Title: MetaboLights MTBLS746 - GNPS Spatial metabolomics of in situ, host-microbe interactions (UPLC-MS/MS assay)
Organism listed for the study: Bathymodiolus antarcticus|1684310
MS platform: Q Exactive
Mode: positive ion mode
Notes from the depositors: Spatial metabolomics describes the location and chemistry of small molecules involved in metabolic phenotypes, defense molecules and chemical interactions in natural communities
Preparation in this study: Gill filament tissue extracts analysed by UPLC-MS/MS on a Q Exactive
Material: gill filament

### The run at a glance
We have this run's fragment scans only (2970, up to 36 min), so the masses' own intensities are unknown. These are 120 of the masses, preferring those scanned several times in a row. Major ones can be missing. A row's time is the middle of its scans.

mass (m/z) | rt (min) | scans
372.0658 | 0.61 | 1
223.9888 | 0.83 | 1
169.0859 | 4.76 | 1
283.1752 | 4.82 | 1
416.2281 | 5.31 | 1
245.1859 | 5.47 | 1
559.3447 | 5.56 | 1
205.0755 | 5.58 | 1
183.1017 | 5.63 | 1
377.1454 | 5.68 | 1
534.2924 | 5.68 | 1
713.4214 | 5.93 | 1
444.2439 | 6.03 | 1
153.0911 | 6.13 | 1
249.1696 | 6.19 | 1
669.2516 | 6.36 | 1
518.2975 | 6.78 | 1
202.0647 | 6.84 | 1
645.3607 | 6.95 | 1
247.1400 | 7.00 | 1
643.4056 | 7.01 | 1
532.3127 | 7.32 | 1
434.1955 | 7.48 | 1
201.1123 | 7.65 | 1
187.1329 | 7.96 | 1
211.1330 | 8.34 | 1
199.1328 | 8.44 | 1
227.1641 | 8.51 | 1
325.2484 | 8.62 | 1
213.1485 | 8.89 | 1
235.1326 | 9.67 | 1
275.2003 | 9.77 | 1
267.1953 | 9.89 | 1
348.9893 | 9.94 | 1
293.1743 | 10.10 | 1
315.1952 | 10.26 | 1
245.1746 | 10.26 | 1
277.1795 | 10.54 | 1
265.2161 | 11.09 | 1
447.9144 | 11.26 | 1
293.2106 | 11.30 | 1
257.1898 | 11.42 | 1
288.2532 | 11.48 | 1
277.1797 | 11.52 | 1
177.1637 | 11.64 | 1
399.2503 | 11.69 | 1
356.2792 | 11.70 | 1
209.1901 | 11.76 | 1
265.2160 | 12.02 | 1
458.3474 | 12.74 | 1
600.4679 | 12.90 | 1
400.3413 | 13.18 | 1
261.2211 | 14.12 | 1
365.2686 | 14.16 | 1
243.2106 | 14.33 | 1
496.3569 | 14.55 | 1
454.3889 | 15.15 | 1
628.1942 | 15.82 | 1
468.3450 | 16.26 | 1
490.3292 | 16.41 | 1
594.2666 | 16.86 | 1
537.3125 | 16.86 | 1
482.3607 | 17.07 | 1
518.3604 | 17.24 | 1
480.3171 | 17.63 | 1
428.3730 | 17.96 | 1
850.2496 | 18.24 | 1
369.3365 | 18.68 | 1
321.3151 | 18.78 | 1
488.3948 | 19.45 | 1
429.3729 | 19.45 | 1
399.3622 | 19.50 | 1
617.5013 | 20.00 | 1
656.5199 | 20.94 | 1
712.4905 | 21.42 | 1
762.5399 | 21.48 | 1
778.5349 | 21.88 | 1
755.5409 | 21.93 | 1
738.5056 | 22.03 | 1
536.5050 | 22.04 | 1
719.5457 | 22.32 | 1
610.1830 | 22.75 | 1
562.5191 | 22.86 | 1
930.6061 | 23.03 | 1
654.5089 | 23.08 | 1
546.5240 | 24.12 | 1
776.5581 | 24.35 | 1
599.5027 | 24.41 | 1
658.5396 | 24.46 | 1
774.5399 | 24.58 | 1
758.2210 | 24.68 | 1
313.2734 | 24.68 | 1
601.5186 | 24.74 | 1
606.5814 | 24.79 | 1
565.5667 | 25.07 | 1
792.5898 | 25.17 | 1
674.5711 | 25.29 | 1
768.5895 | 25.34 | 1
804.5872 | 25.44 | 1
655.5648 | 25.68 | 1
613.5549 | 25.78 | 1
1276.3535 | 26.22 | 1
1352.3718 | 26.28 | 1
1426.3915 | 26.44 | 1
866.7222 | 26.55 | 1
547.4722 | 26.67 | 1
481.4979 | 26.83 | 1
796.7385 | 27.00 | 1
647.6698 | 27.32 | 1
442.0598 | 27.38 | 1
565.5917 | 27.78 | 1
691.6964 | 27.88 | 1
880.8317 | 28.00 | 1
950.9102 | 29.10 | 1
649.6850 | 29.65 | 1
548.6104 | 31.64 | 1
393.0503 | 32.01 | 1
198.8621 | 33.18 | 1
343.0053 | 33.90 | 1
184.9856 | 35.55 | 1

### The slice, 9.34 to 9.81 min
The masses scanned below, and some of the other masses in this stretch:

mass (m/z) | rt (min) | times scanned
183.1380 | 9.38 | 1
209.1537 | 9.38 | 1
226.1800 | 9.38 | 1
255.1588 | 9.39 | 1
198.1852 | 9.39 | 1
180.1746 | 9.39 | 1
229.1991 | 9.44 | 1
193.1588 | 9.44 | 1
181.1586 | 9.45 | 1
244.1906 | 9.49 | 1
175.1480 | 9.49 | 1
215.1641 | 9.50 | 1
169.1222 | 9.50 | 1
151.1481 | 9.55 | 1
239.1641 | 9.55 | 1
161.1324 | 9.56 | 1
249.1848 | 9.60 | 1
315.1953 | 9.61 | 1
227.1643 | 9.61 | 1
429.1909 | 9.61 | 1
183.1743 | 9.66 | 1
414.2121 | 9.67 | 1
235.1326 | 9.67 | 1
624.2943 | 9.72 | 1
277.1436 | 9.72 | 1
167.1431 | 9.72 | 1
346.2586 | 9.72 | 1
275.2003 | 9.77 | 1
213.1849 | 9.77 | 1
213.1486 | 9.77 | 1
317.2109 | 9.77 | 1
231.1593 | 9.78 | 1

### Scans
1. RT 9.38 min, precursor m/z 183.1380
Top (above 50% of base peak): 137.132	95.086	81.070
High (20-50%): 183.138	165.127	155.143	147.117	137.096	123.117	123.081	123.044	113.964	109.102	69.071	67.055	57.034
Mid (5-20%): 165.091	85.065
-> Ion C11H19O2+, likely [M+H]+ of C11H18O2; structure open.
Fragment ions:
  57.034 C3H5O+ (loss of C8H14O)
  67.055 C5H7+ (loss of C6H12O2)
  69.071 C5H9+ (loss of C6H10O2)
  81.070 C6H9+ (loss of C5H10O2)
  85.065 C5H9O+ (loss of C6H10O)
  95.086 C7H11+ (loss of C4H8O2)
  109.102 C8H13+ (loss of C3H6O2)
  123.081 C8H11O+ (loss of C3H8O)
  123.117 C9H15+ (loss of C2H4O2)
  137.096 C9H13O+ (loss of C2H6O)
  137.132 C10H17+ (loss of CH2O2)
  147.117 C11H15+ (loss of 2 H2O)
  155.143 C10H19O+ (loss of CO)
  165.127 C11H17O+ (loss of H2O)
  183.138 precursor

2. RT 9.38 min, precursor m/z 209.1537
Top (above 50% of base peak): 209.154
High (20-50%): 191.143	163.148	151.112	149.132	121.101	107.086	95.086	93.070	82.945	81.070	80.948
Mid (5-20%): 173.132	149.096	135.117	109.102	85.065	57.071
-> Ion C13H21O2+, likely [M+H]+ of C13H20O2; structure open.
Fragment ions:
  57.071 C4H9+ (loss of C9H12O2)
  81.070 C6H9+ (loss of C7H12O2)
  85.065 C5H9O+ (loss of C8H12O)
  93.070 C7H9+ (loss of C6H12O2)
  95.086 C7H11+ (loss of C6H10O2)
  107.086 C8H11+ (loss of C5H10O2)
  109.102 C8H13+ (loss of C5H8O2)
  121.101 C9H13+ (loss of C4H8O2)
  135.117 C10H15+ (loss of C3H6O2)
  149.096 C10H13O+ (loss of C3H8O)
  149.132 C11H17+ (loss of C2H4O2)
  151.112 C10H15O+ (loss of C3H6O)
  163.148 C12H19+ (loss of CH2O2)
  173.132 C13H17+ (loss of 2 H2O)
  191.143 C13H19O+ (loss of H2O)
  209.154 precursor

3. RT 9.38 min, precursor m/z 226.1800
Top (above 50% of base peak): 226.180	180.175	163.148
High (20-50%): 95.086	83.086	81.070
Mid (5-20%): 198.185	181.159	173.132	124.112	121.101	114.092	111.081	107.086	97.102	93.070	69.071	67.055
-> Comes out with scan 2, and the two masses fit one molecule, C13H20O2, as [M+H]+ there and [M+NH4]+ here. That would make the ion C13H24NO2+.
Chance of each structure:
  0.09 13-amino-13-oxotridecanoic acid, NC(=O)CCCCCCCCCCCC(=O)O as [M+H-H2O]+ (in silico)
  0.03 azacyclotetradecane-2,14-dione, O=C1CCCCCCCCCCCC(=O)N1 as [M+H]+
  0.03 12-(methylamino)-12-oxododecanoic acid, CNC(=O)CCCCCCCCCCC(=O)O as [M+H-H2O]+
  0.85 none of these
Fragment ions:
  67.055 C5H7+ (loss of C8H17NO2)
  69.071 C5H9+ (loss of C8H15NO2)
  81.070 C6H9+ (loss of C7H15NO2)
  83.086 C6H11+ (loss of C7H13NO2)
  93.070 C7H9+ (loss of C6H15NO2)
  95.086 C7H11+ (loss of C6H13NO2)
  97.102 C7H13+ (loss of C6H11NO2)
  107.086 C8H11+ (loss of C5H13NO2)
  111.081 C7H11O+ (loss of C6H13NO)
  114.092 C6H12NO+ (loss of C7H12O)
  121.101 C9H13+ (loss of C4H11NO2)
  124.112 C8H14N+ (loss of C5H10O2)
  163.148 C12H19+ (loss of CH5NO2)
  173.132 C13H17+ (loss of 2 H2O + NH3)
  180.175 C12H22N+ (loss of CH2O2)
  181.159 C12H21O+ (loss of CH3NO)
  198.185 C12H24NO+ (loss of CO)
  226.180 precursor

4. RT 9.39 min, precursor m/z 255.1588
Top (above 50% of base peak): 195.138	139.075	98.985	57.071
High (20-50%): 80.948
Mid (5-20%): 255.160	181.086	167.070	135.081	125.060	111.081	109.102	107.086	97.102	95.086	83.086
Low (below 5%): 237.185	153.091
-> The ion is C14H23O4+.
Fragment ions:
  57.071 C4H9+ (loss of C10H14O4)
  83.086 C6H11+ (loss of C8H12O4)
  95.086 C7H11+ (loss of C7H12O4)
  97.102 C7H13+ (loss of C7H10O4)
  107.086 C8H11+ (loss of C6H12O4)
  109.102 C8H13+ (loss of C6H10O4)
  111.081 C7H11O+ (loss of C7H12O3)
  125.060 C7H9O2+ (loss of C7H14O2)
  135.081 C9H11O+ (loss of C5H12O3)
  139.075 C8H11O2+ (loss of C6H12O2)
  153.091 C9H13O2+ (loss of C5H10O2)
  167.070 C9H11O3+ (loss of C5H12O)
  181.086 C10H13O3+ (loss of C4H10O)
  195.138 C12H19O2+ (loss of C2H4O2)
  255.160 precursor

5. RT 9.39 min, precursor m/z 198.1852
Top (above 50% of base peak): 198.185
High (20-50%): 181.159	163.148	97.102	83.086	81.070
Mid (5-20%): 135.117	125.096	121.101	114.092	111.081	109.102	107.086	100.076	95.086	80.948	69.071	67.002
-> The ion is C12H24NO+.
Fragment ions:
  69.071 C5H9+ (loss of C7H15NO)
  81.070 C6H9+ (loss of C6H15NO)
  83.086 C6H11+ (loss of C6H13NO)
  95.086 C7H11+ (loss of C5H13NO)
  97.102 C7H13+ (loss of C5H11NO)
  100.076 C5H10NO+ (loss of C7H14)
  107.086 C8H11+
  109.102 C8H13+ (loss of C4H11NO)
  111.081 C7H11O+ (loss of C5H13N)
  114.092 C6H12NO+ (loss of C6H12)
  121.101 C9H13+
  125.096 C8H13O+ (loss of C4H11N)
  135.117 C10H15+
  163.148 C12H19+ (loss of H2O + NH3)
  181.159 C12H21O+ (loss of NH3)
  198.185 precursor

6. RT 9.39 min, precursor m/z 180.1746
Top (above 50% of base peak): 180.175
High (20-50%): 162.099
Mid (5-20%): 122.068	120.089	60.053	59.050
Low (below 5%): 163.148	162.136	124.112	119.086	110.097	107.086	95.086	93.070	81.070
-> The ion is C12H22N+. Possibly formed in the source.

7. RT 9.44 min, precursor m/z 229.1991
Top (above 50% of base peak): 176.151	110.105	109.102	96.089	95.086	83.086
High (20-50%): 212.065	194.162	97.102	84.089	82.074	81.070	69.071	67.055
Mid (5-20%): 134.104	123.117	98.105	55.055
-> The ion is C13H26NO2+. The selected precursor is its M+1 isotope peak.

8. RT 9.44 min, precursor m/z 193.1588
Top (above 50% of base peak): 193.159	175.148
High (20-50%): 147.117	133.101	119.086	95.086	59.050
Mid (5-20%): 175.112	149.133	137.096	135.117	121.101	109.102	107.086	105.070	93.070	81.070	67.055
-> The ion is C13H21O+.
Fragment ions:
  59.050 C3H7O+ (loss of C10H14)
  67.055 C5H7+ (loss of C8H14O)
  81.070 C6H9+ (loss of C7H12O)
  93.070 C7H9+ (loss of C6H12O)
  95.086 C7H11+ (loss of C6H10O)
  105.070 C8H9+ (loss of C5H12O)
  107.086 C8H11+ (loss of C5H10O)
  109.102 C8H13+ (loss of C5H8O)
  119.086 C9H11+ (loss of C4H10O)
  121.101 C9H13+ (loss of C4H8O)
  133.101 C10H13+ (loss of C3H8O)
  135.117 C10H15+ (loss of C3H6O)
  137.096 C9H13O+ (loss of C4H8)
  147.117 C11H15+ (loss of C2H6O)
  149.133 C11H17+ (loss of C2H4O)
  175.148 C13H19+ (loss of H2O)
  193.159 precursor

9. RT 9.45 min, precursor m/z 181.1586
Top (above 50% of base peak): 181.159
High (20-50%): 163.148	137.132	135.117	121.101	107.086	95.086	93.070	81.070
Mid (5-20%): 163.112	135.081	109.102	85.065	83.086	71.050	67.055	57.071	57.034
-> The ion is C12H21O+.
Fragment ions:
  57.034 C3H5O+ (loss of C9H16)
  57.071 C4H9+ (loss of C8H12O)
  67.055 C5H7+ (loss of C7H14O)
  71.050 C4H7O+ (loss of C8H14)
  81.070 C6H9+ (loss of C6H12O)
  83.086 C6H11+ (loss of C6H10O)
  85.065 C5H9O+ (loss of C7H12)
  93.070 C7H9+ (loss of C5H12O)
  95.086 C7H11+ (loss of C5H10O)
  107.086 C8H11+ (loss of C4H10O)
  109.102 C8H13+ (loss of C4H8O)
  121.101 C9H13+ (loss of C3H8O)
  135.117 C10H15+ (loss of C2H6O)
  137.132 C10H17+ (loss of C2H4O)
  163.148 C12H19+ (loss of H2O)
  181.159 precursor

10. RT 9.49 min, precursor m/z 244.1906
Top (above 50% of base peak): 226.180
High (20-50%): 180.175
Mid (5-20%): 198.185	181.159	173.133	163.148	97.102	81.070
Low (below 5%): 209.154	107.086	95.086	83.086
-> Ion C13H26NO3+, likely [M+H]+ of C13H25NO3; structure open.
Chance of each structure for C13H25NO3 [M+H]+:
  0.21 13-amino-13-oxotridecanoic acid, NC(=O)CCCCCCCCCCCC(=O)O (in silico)
  0.79 none of these
Fragment ions:
  81.070 C6H9+ (loss of C7H17NO3)
  83.086 C6H11+ (loss of C7H15NO3)
  95.086 C7H11+ (loss of C6H15NO3)
  97.102 C7H13+ (loss of C6H13NO3)
  107.086 C8H11+
  163.148 C12H19+
  173.133 C13H17+
  180.175 C12H22N+ (loss of CH2O2 + H2O)
  181.159 C12H21O+ (loss of CH5NO2)
  198.185 C12H24NO+ (loss of CH2O2)
  209.154 C13H21O2+ (loss of H2O + NH3)
  226.180 C13H24NO2+ (loss of H2O)

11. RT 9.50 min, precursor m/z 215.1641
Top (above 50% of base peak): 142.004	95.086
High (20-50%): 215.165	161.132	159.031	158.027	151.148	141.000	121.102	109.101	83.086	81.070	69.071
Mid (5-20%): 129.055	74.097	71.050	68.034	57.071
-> Ion C12H23O3+, likely [M+H]+ of C12H22O3; structure open.
Fragment ions:
  57.071 C4H9+ (loss of C8H14O3)
  69.071 C5H9+ (loss of C7H14O3)
  71.050 C4H7O+ (loss of C8H16O2)
  81.070 C6H9+ (loss of C6H14O3)
  83.086 C6H11+ (loss of C6H12O3)
  95.086 C7H11+ (loss of C5H12O3)
  109.101 C8H13+ (loss of C4H10O3)
  121.102 C9H13+
  129.055 C6H9O3+ (loss of C6H14)
  151.148 C11H19+ (loss of CH2O2 + H2O)
  161.132 C12H17+ (loss of 3 H2O)
  215.165 precursor

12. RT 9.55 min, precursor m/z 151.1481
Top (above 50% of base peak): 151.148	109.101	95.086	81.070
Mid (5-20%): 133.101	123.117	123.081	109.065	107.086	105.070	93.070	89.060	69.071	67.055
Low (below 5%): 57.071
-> The ion is C11H19+.
Fragment ions:
  57.071 C4H9+ (loss of C7H10)
  67.055 C5H7+ (loss of C6H12)
  69.071 C5H9+ (loss of C6H10)
  81.070 C6H9+ (loss of C5H10)
  93.070 C7H9+ (loss of C4H10)
  95.086 C7H11+ (loss of C4H8)
  107.086 C8H11+ (loss of C3H8)
  109.101 C8H13+ (loss of C3H6)
  123.117 C9H15+ (loss of C2H4)
  151.148 precursor

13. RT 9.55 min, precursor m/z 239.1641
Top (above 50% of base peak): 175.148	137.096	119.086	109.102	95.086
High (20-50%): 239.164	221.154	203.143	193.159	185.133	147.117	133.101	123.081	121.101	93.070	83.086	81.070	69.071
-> The ion is C14H23O3+.
Fragment ions:
  69.071 C5H9+ (loss of C9H14O3)
  81.070 C6H9+ (loss of C8H14O3)
  83.086 C6H11+ (loss of C8H12O3)
  93.070 C7H9+ (loss of C7H14O3)
  95.086 C7H11+ (loss of C7H12O3)
  109.102 C8H13+ (loss of C6H10O3)
  119.086 C9H11+ (loss of C5H12O3)
  121.101 C9H13+ (loss of C5H10O3)
  123.081 C8H11O+ (loss of C6H12O2)
  133.101 C10H13+ (loss of C4H10O3)
  137.096 C9H13O+ (loss of C5H10O2)
  147.117 C11H15+ (loss of C3H8O3)
  175.148 C13H19+ (loss of CH2O2 + H2O)
  185.133 C14H17+ (loss of 3 H2O)
  193.159 C13H21O+ (loss of CH2O2)
  203.143 C14H19O+ (loss of 2 H2O)
  221.154 C14H21O2+ (loss of H2O)
  239.164 precursor

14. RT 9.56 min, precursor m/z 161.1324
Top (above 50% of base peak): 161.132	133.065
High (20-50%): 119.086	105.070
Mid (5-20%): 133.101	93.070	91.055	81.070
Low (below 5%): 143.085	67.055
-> The ion is C12H17+.

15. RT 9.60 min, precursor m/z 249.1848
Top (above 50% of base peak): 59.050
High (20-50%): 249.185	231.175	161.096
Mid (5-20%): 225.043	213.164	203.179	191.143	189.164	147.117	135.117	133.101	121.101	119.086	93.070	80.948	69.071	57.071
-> The ion is C16H25O2+.
Fragment ions:
  57.071 C4H9+ (loss of C12H16O2)
  59.050 C3H7O+ (loss of C13H18O)
  69.071 C5H9+ (loss of C11H16O2)
  93.070 C7H9+ (loss of C9H16O2)
  119.086 C9H11+ (loss of C7H14O2)
  121.101 C9H13+ (loss of C7H12O2)
  133.101 C10H13+ (loss of C6H12O2)
  135.117 C10H15+ (loss of C6H10O2)
  147.117 C11H15+ (loss of C5H10O2)
  161.096 C11H13O+ (loss of C5H12O)
  189.164 C14H21+ (loss of C2H4O2)
  191.143 C13H19O+ (loss of C3H6O)
  203.179 C15H23+ (loss of CH2O2)
  213.164 C16H21+ (loss of 2 H2O)
  231.175 C16H23O+ (loss of H2O)
  249.185 precursor

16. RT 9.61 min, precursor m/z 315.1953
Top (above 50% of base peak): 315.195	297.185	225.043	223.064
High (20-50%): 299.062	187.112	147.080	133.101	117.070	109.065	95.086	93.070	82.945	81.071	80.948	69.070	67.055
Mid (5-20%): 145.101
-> Ion C20H27O3+, likely [M+H]+ of C20H26O3; structure open.
Fragment ions:
  67.055 C5H7+
  69.070 C5H9+
  81.071 C6H9+
  93.070 C7H9+
  95.086 C7H11+
  109.065 C7H9O+
  117.070 C9H9+ (loss of C11H18O3)
  133.101 C10H13+ (loss of C10H14O3)
  145.101 C11H13+ (loss of C9H14O3)
  147.080 C10H11O+ (loss of C10H16O2)
  187.112 C13H15O+ (loss of C7H12O2)
  297.185 C20H25O2+ (loss of H2O)
  315.195 precursor

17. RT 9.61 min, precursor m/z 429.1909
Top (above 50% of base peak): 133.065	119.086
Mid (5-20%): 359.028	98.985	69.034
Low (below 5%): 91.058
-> Tentative composition C24H29O7+.
Fragment ions:
  69.034 C4H5O+
  119.086 C9H11+
  133.065 C9H9O+

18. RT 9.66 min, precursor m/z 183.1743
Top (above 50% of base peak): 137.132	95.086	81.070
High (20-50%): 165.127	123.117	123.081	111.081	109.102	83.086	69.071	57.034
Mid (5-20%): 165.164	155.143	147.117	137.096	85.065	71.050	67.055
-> Ion C12H23O+, likely [M+H]+ of C12H22O; structure open.
Fragment ions:
  57.034 C3H5O+ (loss of C9H18)
  67.055 C5H7+ (loss of C7H16O)
  69.071 C5H9+ (loss of C7H14O)
  71.050 C4H7O+ (loss of C8H16)
  81.070 C6H9+ (loss of C6H14O)
  83.086 C6H11+ (loss of C6H12O)
  85.065 C5H9O+ (loss of C7H14)
  95.086 C7H11+ (loss of C5H12O)
  109.102 C8H13+ (loss of C4H10O)
  111.081 C7H11O+ (loss of C5H12)
  123.117 C9H15+ (loss of C3H8O)
  137.132 C10H17+ (loss of C2H6O)
  155.143 C10H19O+ (loss of C2H4)
  165.164 C12H21+ (loss of H2O)

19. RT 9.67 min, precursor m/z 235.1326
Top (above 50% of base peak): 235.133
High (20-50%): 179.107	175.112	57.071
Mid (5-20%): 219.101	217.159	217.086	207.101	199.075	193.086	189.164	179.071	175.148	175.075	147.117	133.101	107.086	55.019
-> The ion is C14H19O3+.
Fragment ions:
  55.019 C3H3O+ (loss of C11H16O2)
  57.071 C4H9+ (loss of C10H10O3)
  107.086 C8H11+ (loss of C6H8O3)
  133.101 C10H13+ (loss of C4H6O3)
  147.117 C11H15+ (loss of C3H4O3)
  175.075 C11H11O2+ (loss of C3H8O)
  175.112 C12H15O+ (loss of C2H4O2)
  179.071 C10H11O3+ (loss of C4H8)
  179.107 C11H15O2+ (loss of C3H4O)
  193.086 C11H13O3+ (loss of C3H6)
  207.101 C12H15O3+ (loss of C2H4)
  219.101 C13H15O3+ (loss of CH4)
  235.133 precursor

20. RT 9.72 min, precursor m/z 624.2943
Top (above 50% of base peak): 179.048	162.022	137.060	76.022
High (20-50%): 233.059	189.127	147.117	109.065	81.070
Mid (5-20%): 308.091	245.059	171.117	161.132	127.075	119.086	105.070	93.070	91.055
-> Tentative composition C30H46N3O9S+.
Chance of each structure for C30H45N3O9S [M+H]+:
  0.08 Leukotriene C5, CCC=CCC=CCC=CC=CC=CC(SCC(NC(=O)CCC(N)C(=O)O)C(=O)NCC(=O)O)C(O)CCCC(=O)O
  0.04 CCC=CCC=CCC=CC=CC=CC(SCC(NC(=O)C(N)CCC(=O)O)C(=O)NCC(=O)O)C(O)CCCC(=O)O
  0.88 none of these
Fragment ions:
  76.022 C2H6NS+
  81.070 C6H9+
  91.055 C7H7+
  93.070 C7H9+
  105.070 C8H9+
  109.065 C7H9O+
  119.086 C9H11+
  127.075 C7H11O2+
  137.060 C8H9O2+
  147.117 C11H15+
  161.132 C12H17+
  162.022 C5H8NO3S+
  171.117 C13H15+
  179.048 C5H11N2O3S+
  189.127 C13H17O+
  308.091 C15H16O7+•

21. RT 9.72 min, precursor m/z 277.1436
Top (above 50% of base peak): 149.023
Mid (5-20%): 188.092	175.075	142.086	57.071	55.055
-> Ion C16H21O4+, likely [M+H]+ of C16H20O4; structure open.
Chance of each structure for C16H20O4 [M+H]+:
  0.09 Phthalic acid, isobutyl 2-methylallyl ester, C=C(C)COC(=O)c1ccccc1C(=O)OCC(C)C
  0.04 C=C(C)COC(=O)c1ccccc1C(=O)OCCCC (in silico)
  0.87 none of these
Fragment ions:
  55.055 C4H7+
  57.071 C4H9+
  149.023 C8H5O3+ (loss of C8H16O)
  175.075 C11H11O2+ (loss of C5H10O2)

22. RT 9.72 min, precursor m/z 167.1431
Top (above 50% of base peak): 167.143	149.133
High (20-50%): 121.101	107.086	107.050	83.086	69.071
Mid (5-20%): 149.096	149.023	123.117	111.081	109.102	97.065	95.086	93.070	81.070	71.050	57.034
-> The ion is C11H19O+. Possibly formed in the source.
Fragment ions:
  57.034 C3H5O+ (loss of C8H14)
  69.071 C5H9+ (loss of C6H10O)
  71.050 C4H7O+ (loss of C7H12)
  81.070 C6H9+ (loss of C5H10O)
  83.086 C6H11+ (loss of C5H8O)
  93.070 C7H9+ (loss of C4H10O)
  95.086 C7H11+ (loss of C4H8O)
  97.065 C6H9O+ (loss of C5H10)
  107.086 C8H11+ (loss of C3H8O)
  109.102 C8H13+ (loss of C3H6O)
  111.081 C7H11O+ (loss of C4H8)
  121.101 C9H13+ (loss of C2H6O)
  123.117 C9H15+ (loss of C2H4O)
  149.133 C11H17+ (loss of H2O)
  167.143 precursor

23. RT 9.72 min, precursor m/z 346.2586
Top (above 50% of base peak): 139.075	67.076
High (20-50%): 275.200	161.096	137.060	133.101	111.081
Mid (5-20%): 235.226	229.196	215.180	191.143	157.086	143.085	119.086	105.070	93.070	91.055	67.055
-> Tentative composition C18H36NO5+.
Fragment ions:
  67.055 C5H7+
  91.055 C7H7+
  93.070 C7H9+
  105.070 C8H9+
  111.081 C7H11O+
  119.086 C9H11+
  133.101 C10H13+
  137.060 C8H9O2+
  139.075 C8H11O2+
  143.085 C11H11+
  157.086 C8H13O3+ (loss of C10H23NO2)
  161.096 C11H13O+
  215.180 C16H23+
  229.196 C17H25+

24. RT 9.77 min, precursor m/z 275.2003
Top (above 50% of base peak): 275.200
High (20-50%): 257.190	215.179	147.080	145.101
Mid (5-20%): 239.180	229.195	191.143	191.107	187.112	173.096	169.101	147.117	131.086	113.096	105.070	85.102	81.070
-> The ion is C18H27O2+.
Fragment ions:
  81.070 C6H9+ (loss of C12H18O2)
  85.102 C6H13+ (loss of C12H14O2)
  105.070 C8H9+ (loss of C10H18O2)
  113.096 C7H13O+ (loss of C11H14O)
  131.086 C10H11+ (loss of C8H16O2)
  145.101 C11H13+ (loss of C7H14O2)
  147.080 C10H11O+ (loss of C8H16O)
  147.117 C11H15+ (loss of C7H12O2)
  173.096 C12H13O+ (loss of C6H14O)
  187.112 C13H15O+ (loss of C5H12O)
  191.107 C12H15O2+ (loss of C6H12)
  191.143 C13H19O+ (loss of C5H8O)
  215.179 C16H23+ (loss of C2H4O2)
  229.195 C17H25+ (loss of CH2O2)
  239.180 C18H23+ (loss of 2 H2O)
  257.190 C18H25O+ (loss of H2O)
  275.200 precursor

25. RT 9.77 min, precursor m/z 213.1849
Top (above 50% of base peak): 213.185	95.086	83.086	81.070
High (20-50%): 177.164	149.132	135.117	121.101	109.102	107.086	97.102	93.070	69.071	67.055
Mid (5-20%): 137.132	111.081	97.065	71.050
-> The ion is C13H25O2+.
Fragment ions:
  67.055 C5H7+ (loss of C8H18O2)
  69.071 C5H9+ (loss of C8H16O2)
  71.050 C4H7O+ (loss of C9H18O)
  81.070 C6H9+ (loss of C7H16O2)
  83.086 C6H11+ (loss of C7H14O2)
  93.070 C7H9+
  95.086 C7H11+ (loss of C6H14O2)
  97.065 C6H9O+ (loss of C7H16O)
  97.102 C7H13+ (loss of C6H12O2)
  107.086 C8H11+
  109.102 C8H13+ (loss of C5H12O2)
  111.081 C7H11O+ (loss of C6H14O)
  135.117 C10H15+
  137.132 C10H17+ (loss of C3H8O2)
  149.132 C11H17+
  177.164 C13H21+ (loss of 2 H2O)
  213.185 precursor

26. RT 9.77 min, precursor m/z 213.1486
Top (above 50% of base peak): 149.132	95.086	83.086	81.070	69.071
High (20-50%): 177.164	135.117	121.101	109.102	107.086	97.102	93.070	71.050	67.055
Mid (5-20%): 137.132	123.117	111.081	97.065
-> Neutral formula C12H22O4 ([M+H-H2O]+); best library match Dodecanedioic acid, SMILES O=C(O)CCCCCCCCCCC(=O)O. Shorthand FA 12:1;O2. Chain isomers are possible.
Fragment ions:
  67.055 C5H7+ (loss of C7H14O3)
  69.071 C5H9+ (loss of C7H12O3)
  71.050 C4H7O+ (loss of C8H14O2)
  81.070 C6H9+ (loss of C6H12O3)
  83.086 C6H11+ (loss of C6H10O3)
  93.070 C7H9+ (loss of C5H12O3)
  95.086 C7H11+ (loss of C5H10O3)
  97.065 C6H9O+ (loss of C6H12O2)
  97.102 C7H13+ (loss of C5H8O3)
  107.086 C8H11+ (loss of C4H10O3)
  109.102 C8H13+ (loss of C4H8O3)
  111.081 C7H11O+ (loss of C5H10O2)
  121.101 C9H13+ (loss of C3H8O3)
  123.117 C9H15+ (loss of C3H6O3)
  135.117 C10H15+ (loss of C2H6O3)
  149.132 C11H17+ (loss of CH2O2 + H2O)

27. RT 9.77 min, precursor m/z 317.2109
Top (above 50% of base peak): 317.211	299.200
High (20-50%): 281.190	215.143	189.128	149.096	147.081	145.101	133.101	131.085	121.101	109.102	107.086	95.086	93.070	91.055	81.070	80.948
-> The ion is C20H29O3+.
Fragment ions:
  81.070 C6H9+
  91.055 C7H7+
  93.070 C7H9+
  95.086 C7H11+
  107.086 C8H11+
  109.102 C8H13+
  121.101 C9H13+ (loss of C11H16O3)
  131.085 C10H11+ (loss of C10H18O3)
  133.101 C10H13+ (loss of C10H16O3)
  145.101 C11H13+ (loss of C9H16O3)
  147.081 C10H11O+ (loss of C10H18O2)
  149.096 C10H13O+ (loss of C10H16O2)
  189.128 C13H17O+ (loss of C7H12O2)
  215.143 C15H19O+ (loss of C5H10O2)
  281.190 C20H25O+ (loss of 2 H2O)
  317.211 precursor

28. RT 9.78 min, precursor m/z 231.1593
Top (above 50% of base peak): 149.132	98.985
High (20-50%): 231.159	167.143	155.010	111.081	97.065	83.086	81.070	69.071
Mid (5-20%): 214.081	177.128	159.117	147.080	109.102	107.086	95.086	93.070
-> Likely Dodecanedioic acid, O=C(O)CCCCCCCCCCC(=O)O or a close isomer (C12H22O4, [M+H]+).
Fragment ions:
  69.071 C5H9+ (loss of C7H14O4)
  81.070 C6H9+ (loss of C6H14O4)
  83.086 C6H11+ (loss of C6H12O4)
  93.070 C7H9+
  95.086 C7H11+ (loss of C5H12O4)
  97.065 C6H9O+ (loss of C6H14O3)
  107.086 C8H11+
  109.102 C8H13+ (loss of C4H10O4)
  111.081 C7H11O+ (loss of C5H12O3)
  147.080 C10H11O+
  149.132 C11H17+
  159.117 C12H15+
  167.143 C11H19O+ (loss of CH2O2 + H2O)
  177.128 C12H17O+ (loss of 3 H2O)
  231.159 precursor

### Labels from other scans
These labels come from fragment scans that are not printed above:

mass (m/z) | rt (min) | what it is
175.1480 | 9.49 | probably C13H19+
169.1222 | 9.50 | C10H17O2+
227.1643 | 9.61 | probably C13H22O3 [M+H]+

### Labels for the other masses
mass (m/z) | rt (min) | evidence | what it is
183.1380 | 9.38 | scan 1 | probably C11H18O2 [M+H]+
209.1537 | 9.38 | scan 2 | probably C13H20O2 [M+H]+
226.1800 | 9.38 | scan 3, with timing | probably [M+NH4]+ of the molecule that gives 209.1537 (C13H20O2)
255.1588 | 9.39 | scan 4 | C14H23O4+
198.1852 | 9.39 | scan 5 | C12H24NO+
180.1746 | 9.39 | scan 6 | probably C12H22N+
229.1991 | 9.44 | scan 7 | perhaps an isotope peak of C13H26NO2+
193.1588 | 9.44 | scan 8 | C13H21O+
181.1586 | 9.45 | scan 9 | C12H21O+
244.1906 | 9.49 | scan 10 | probably C13H25NO3 [M+H]+
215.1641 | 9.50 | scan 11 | probably C12H22O3 [M+H]+
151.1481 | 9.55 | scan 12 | C11H19+
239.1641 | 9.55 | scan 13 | C14H23O3+
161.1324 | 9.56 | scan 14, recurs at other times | probably C12H17+ (perhaps background, or a peak's tail)
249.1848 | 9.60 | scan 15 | C16H25O2+
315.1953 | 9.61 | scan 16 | probably C20H26O3 [M+H]+
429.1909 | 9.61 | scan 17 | tentatively C24H29O7+
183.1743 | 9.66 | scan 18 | probably C12H22O [M+H]+
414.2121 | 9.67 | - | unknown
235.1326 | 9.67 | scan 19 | C14H19O3+
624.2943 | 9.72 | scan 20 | tentatively C30H46N3O9S+
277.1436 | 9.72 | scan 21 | probably C16H20O4 [M+H]+
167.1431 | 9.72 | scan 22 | C11H19O+
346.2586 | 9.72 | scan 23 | tentatively C18H36NO5+
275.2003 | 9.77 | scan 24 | C18H27O2+
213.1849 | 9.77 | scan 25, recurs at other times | C13H25O2+ (perhaps background, or a peak's tail)
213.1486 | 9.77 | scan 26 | putatively Dodecanedioic acid or an isomer, C12H22O4 [M+H-H2O]+
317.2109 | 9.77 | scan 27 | C20H29O3+
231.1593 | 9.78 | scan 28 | likely Dodecanedioic acid or an isomer, C12H22O4 [M+H]+

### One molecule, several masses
- At 9.38 min, 2 masses probably come from one molecule, C13H20O2: 209.1537 [M+H]+ and 226.1800 [M+NH4]+.